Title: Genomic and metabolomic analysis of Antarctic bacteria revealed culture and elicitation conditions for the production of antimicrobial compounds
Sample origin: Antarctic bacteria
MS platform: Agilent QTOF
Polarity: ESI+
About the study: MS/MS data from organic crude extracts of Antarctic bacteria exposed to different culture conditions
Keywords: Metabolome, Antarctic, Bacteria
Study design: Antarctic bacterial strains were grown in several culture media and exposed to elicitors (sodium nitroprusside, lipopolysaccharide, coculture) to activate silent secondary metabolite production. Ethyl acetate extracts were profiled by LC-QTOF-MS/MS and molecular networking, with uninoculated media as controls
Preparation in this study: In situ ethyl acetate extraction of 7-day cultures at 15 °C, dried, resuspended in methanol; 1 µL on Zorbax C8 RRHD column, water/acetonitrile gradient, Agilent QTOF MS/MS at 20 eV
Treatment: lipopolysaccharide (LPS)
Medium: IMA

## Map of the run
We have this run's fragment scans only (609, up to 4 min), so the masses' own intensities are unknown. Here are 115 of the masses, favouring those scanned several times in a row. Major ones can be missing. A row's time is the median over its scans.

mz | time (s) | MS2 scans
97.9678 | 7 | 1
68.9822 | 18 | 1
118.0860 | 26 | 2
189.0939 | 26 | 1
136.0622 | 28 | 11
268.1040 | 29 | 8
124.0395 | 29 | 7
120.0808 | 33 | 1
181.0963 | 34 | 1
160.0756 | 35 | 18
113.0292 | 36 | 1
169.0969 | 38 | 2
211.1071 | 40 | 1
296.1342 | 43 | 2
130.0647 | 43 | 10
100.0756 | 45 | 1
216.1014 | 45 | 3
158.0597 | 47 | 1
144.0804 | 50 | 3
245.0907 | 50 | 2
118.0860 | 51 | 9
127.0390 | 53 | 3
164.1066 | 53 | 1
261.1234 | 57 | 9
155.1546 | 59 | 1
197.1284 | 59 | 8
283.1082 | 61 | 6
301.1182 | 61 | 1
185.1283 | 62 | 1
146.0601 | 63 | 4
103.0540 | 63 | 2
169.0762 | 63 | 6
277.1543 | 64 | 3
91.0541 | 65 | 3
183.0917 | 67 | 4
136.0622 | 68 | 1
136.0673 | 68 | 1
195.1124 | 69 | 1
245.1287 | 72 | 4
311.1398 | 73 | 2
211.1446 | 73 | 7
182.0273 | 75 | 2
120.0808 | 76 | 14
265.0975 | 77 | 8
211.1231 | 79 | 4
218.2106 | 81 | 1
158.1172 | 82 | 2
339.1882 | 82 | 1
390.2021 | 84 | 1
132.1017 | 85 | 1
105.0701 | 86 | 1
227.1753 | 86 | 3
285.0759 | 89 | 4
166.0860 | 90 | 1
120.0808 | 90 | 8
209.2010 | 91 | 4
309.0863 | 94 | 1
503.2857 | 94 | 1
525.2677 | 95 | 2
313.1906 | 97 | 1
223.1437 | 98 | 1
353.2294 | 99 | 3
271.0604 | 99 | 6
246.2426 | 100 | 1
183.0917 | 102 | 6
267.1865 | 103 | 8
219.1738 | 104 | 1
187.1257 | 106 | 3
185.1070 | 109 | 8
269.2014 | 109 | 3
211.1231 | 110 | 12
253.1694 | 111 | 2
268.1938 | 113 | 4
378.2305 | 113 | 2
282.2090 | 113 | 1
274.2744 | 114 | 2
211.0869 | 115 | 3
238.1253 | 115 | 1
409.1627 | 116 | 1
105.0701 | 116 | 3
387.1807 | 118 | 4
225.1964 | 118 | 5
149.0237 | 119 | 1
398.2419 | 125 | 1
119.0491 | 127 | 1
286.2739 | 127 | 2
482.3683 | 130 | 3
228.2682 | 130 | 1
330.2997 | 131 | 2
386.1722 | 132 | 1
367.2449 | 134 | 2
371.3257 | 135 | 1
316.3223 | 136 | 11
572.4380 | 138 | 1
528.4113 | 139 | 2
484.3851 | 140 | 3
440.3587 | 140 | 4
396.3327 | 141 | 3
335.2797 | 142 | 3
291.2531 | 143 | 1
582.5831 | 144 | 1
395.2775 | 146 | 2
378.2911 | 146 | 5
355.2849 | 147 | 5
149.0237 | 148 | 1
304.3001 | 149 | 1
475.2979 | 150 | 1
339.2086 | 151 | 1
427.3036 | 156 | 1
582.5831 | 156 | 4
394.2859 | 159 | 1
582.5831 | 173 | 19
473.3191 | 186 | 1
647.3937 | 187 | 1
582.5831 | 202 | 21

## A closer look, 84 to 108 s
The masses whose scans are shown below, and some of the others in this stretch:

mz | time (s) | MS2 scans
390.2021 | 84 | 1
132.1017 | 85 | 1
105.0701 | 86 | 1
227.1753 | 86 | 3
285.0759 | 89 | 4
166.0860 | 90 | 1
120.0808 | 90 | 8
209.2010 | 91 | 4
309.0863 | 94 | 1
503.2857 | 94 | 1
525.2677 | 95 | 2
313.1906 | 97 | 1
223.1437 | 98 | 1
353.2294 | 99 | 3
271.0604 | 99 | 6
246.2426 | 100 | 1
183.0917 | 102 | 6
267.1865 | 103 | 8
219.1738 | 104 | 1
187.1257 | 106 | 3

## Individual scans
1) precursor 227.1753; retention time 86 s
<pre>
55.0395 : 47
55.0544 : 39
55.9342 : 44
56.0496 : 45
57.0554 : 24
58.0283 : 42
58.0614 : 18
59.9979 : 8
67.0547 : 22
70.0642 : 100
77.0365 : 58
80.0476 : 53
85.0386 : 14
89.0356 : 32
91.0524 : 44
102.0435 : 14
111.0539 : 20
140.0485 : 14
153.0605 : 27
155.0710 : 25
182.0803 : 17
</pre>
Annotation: Best ion formula, uncertain: C12H23N2O2+. This scan alone may not settle the call. (p = 0.70).
Ranked candidates for C12H22N2O2 [M+H]+:
- 1-N,2-N-bis(prop-2-enoxy)cyclohexane-1,2-diamine, C=CCONC1CCCCC1NOCC=C (10%)
- CC(=NOCC(O)CNC(C)(C)C)C1C=C1 (in silico) (8%)
- not listed (82%)
Peaks:
- 111.0539: C5H7N2O+
- 91.0524: C7H7+
- 89.0356: C2H5N2O2+
- 85.0386: C3H5N2O+
- 80.0476: C5H6N+
- 70.0642: C4H8N+
- 67.0547: C5H7+
- 58.0283: C2H4NO+
- 56.0496: C3H6N+
- 55.0544: C4H7+

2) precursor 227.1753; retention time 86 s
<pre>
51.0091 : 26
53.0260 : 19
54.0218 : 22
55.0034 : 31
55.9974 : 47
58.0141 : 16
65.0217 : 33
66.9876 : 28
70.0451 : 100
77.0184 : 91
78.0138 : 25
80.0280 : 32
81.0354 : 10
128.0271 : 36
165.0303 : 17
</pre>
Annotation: Best ion formula, uncertain: C12H23N2O2+. This scan alone may not settle the call. Some main peaks are unassigned, so the spectrum may be mixed.

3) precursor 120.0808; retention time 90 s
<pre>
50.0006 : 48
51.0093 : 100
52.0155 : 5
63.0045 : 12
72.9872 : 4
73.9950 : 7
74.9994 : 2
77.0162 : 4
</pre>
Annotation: Best ion formula, uncertain: C8H10N+. This scan alone may not settle the call. (p = 0.75)

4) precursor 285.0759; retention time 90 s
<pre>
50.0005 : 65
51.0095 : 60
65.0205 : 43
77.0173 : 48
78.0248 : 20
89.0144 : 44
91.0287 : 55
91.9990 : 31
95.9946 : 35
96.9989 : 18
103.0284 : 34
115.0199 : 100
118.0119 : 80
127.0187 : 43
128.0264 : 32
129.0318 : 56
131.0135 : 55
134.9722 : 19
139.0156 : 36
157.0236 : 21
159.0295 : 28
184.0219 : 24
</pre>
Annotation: The ion is C16H13O5+. This scan alone may not settle the call. Some main peaks are unassigned, so the spectrum may be mixed.

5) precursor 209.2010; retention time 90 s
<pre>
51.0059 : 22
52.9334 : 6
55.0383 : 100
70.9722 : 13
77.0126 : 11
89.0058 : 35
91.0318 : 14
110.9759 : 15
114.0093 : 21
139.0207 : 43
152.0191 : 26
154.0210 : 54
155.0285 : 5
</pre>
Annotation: Best ion formula, uncertain: C13H25N2+. This scan alone may not settle the call. Some main peaks are unassigned, so the spectrum may be mixed.

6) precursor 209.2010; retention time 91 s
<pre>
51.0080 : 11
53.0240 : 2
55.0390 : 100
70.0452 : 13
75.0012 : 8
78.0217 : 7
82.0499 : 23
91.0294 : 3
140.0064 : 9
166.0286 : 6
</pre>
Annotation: Best ion formula, uncertain: C13H25N2+. This scan alone may not settle the call. Some main peaks are unassigned, so the spectrum may be mixed.

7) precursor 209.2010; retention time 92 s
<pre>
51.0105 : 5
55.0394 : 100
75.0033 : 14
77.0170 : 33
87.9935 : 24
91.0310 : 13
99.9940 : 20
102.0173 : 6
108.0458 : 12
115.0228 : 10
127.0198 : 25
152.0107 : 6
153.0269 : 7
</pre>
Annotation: The ion is C13H25N2+. This scan alone may not settle the call. Some main peaks are unassigned, so the spectrum may be mixed.

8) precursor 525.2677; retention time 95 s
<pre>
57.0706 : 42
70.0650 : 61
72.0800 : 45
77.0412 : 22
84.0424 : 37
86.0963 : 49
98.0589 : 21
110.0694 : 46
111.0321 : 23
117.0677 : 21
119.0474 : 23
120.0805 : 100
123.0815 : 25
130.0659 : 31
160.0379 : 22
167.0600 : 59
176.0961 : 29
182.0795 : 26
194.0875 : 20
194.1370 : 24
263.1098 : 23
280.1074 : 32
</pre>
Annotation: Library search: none. No formula scored well. Fragments with one fitting formula: 123.0815 C8H11O+, 120.0805 C8H10N+, 86.0963 C5H12N+, 72.0800 C4H10N+, 70.0650 C4H8N+, 57.0706 C4H9+.

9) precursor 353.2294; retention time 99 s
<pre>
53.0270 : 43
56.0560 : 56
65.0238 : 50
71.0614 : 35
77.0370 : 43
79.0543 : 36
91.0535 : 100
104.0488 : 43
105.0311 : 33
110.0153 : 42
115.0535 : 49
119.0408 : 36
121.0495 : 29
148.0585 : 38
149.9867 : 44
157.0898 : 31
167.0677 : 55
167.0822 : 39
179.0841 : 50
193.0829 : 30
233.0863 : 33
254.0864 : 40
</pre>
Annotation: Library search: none. No formula scored well. Fragments with one fitting formula: 79.0543 C6H7+, 71.0614 C3H7N2+.

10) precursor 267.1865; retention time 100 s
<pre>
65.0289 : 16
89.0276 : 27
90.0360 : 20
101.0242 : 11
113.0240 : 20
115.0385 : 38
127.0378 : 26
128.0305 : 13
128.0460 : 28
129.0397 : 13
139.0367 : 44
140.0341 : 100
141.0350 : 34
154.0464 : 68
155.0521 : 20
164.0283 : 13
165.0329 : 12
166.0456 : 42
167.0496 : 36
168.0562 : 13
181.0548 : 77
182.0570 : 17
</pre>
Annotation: Best ion formula, uncertain: C18H23N2+. This scan alone may not settle the call. Some main peaks are unassigned, so the spectrum may be mixed.

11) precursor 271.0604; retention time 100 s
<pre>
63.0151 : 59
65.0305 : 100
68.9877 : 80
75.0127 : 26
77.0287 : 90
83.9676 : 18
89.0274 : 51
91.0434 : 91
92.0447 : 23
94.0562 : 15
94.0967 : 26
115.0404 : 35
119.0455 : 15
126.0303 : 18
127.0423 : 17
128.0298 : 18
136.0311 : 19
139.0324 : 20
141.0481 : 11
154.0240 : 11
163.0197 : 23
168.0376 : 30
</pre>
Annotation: The ion is C15H11O5+. This scan alone may not settle the call. Some main peaks are unassigned, so the spectrum may be mixed.

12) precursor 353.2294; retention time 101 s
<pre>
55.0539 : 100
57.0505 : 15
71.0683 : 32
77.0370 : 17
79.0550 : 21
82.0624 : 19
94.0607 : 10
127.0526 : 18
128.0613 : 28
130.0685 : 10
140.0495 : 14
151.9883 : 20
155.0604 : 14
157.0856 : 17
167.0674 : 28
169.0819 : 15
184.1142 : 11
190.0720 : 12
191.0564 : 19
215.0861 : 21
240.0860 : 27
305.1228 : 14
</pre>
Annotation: Best ion formula, uncertain: C20H33O5+. This scan alone may not settle the call. Some main peaks are unassigned, so the spectrum may be mixed.

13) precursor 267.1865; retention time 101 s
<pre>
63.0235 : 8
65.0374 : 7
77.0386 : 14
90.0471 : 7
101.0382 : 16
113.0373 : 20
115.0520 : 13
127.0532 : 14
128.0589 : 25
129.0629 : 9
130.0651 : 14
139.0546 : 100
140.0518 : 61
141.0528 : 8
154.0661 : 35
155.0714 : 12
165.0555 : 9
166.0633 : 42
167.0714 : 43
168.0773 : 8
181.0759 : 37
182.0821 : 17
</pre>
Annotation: Reads as calcium adduct ion (CaC14H29NO+). (p = 0.55)

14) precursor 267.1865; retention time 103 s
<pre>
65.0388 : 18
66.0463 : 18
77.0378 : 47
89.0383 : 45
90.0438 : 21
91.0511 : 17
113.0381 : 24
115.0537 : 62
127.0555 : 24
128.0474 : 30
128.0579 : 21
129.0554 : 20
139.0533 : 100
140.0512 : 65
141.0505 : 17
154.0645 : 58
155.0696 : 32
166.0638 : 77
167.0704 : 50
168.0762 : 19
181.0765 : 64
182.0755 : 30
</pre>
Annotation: Reads as calcium adduct ion (CaC14H29NO+). (p = 0.55)

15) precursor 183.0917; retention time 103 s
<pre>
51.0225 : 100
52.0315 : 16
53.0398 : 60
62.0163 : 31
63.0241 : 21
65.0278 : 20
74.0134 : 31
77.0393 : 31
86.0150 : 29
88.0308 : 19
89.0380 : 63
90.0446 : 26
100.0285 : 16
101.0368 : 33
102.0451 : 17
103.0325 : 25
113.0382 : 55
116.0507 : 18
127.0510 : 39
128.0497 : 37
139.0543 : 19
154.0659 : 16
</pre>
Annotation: Likely formula C12H10N2 ([M+H]+, ion C12H11N2+). This scan alone may not settle the call. (p = 0.92).
Ranked candidates for C12H10N2 [M+H]+:
- 5,10-dihydrophenazine, c1ccc2c(c1)Nc1ccccc1N2 (7%)
- 9H-carbazol-3-amine, Nc1ccc2[nH]c3ccccc3c2c1 (5%)
- not listed (88%)
Peaks:
- 154.0659: C11H8N+ (loss of CH3N)
- 139.0543: C11H7+ (loss of CH4N2)
- 128.0497: C9H6N+ (loss of C3H5N)
- 116.0507: C8H6N+ (loss of C4H5N)
- 113.0382: C9H5+ (loss of C3H6N2)
- 101.0368: C8H5+ (loss of C4H6N2)
- 89.0380: C7H5+ (loss of C5H6N2)
- 77.0393: C6H5+
- 63.0241: C5H3+
- 53.0398: C4H5+
- 51.0225: C4H3+

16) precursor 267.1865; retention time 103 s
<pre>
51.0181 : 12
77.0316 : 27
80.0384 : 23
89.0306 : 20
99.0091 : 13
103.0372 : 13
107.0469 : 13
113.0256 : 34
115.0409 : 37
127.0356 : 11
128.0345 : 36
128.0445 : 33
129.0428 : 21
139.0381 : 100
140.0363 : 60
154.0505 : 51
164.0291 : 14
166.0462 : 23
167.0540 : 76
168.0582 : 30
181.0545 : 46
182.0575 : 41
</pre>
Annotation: Best ion formula, uncertain: C18H23N2+. This scan alone may not settle the call. Some main peaks are unassigned, so the spectrum may be mixed.

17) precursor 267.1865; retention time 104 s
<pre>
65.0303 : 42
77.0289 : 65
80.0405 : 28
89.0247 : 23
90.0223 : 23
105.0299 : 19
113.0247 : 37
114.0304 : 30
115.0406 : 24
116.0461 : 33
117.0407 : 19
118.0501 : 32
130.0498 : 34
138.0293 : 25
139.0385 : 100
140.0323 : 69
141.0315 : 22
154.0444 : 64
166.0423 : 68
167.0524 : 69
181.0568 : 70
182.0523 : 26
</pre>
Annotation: Best ion formula, uncertain: C18H23N2+. This scan alone may not settle the call. Some main peaks are unassigned, so the spectrum may be mixed.

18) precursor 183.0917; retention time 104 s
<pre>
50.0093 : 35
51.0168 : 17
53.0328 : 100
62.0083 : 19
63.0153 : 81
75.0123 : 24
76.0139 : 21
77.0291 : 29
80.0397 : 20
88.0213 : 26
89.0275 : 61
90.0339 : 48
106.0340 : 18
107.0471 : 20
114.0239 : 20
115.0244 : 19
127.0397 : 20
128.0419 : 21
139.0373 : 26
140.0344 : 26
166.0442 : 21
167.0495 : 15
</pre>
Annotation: The ion is C12H11N2+. This scan alone may not settle the call. Some main peaks are unassigned, so the spectrum may be mixed.

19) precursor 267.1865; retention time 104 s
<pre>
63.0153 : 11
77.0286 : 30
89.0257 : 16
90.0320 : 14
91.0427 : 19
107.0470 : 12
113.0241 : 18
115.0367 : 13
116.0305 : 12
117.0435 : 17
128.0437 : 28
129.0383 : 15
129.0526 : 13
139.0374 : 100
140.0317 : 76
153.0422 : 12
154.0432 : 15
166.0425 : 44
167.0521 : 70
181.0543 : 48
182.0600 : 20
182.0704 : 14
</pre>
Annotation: Best ion formula, uncertain: C18H23N2+. This scan alone may not settle the call. Some main peaks are unassigned, so the spectrum may be mixed.

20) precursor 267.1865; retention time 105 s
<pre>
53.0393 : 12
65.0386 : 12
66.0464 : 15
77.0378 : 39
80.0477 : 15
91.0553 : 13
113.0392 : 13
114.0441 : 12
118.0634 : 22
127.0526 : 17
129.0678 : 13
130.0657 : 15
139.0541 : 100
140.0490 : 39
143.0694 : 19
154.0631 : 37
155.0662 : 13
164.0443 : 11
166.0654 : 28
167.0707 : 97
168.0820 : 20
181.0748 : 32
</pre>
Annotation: Reads as calcium adduct ion (CaC14H29NO+). (p = 0.55)

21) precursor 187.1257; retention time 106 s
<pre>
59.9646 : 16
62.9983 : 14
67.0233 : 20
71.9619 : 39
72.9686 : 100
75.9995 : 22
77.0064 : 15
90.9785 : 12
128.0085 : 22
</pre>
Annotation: Best ion formula, uncertain: C9H19N2S+. This scan alone may not settle the call. Some main peaks are unassigned, so the spectrum may be mixed.

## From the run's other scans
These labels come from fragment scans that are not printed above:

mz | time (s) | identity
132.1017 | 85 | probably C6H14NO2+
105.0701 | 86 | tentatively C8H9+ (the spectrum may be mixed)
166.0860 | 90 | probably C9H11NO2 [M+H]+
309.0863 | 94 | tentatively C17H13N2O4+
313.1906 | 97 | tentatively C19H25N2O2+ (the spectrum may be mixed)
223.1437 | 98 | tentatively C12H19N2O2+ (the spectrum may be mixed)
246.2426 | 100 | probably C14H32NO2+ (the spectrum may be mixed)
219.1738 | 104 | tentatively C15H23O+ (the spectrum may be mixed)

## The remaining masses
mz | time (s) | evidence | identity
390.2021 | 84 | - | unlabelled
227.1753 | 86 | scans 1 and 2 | tentatively C12H23N2O2+
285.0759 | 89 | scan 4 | probably C16H13O5+ (the spectrum may be mixed)
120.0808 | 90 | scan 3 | tentatively C8H10N+
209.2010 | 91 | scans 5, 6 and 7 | tentatively C13H25N2+ (the spectrum may be mixed)
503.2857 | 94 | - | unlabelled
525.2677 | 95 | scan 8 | unlabelled
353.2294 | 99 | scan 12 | tentatively C20H33O5+ (the spectrum may be mixed)
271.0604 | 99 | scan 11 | probably C15H11O5+ (the spectrum may be mixed)
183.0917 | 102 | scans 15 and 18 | probably C12H10N2 [M+H]+
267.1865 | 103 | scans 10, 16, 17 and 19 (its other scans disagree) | tentatively C18H23N2+ (the spectrum may be mixed)
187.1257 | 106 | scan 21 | tentatively C9H19N2S+ (the spectrum may be mixed)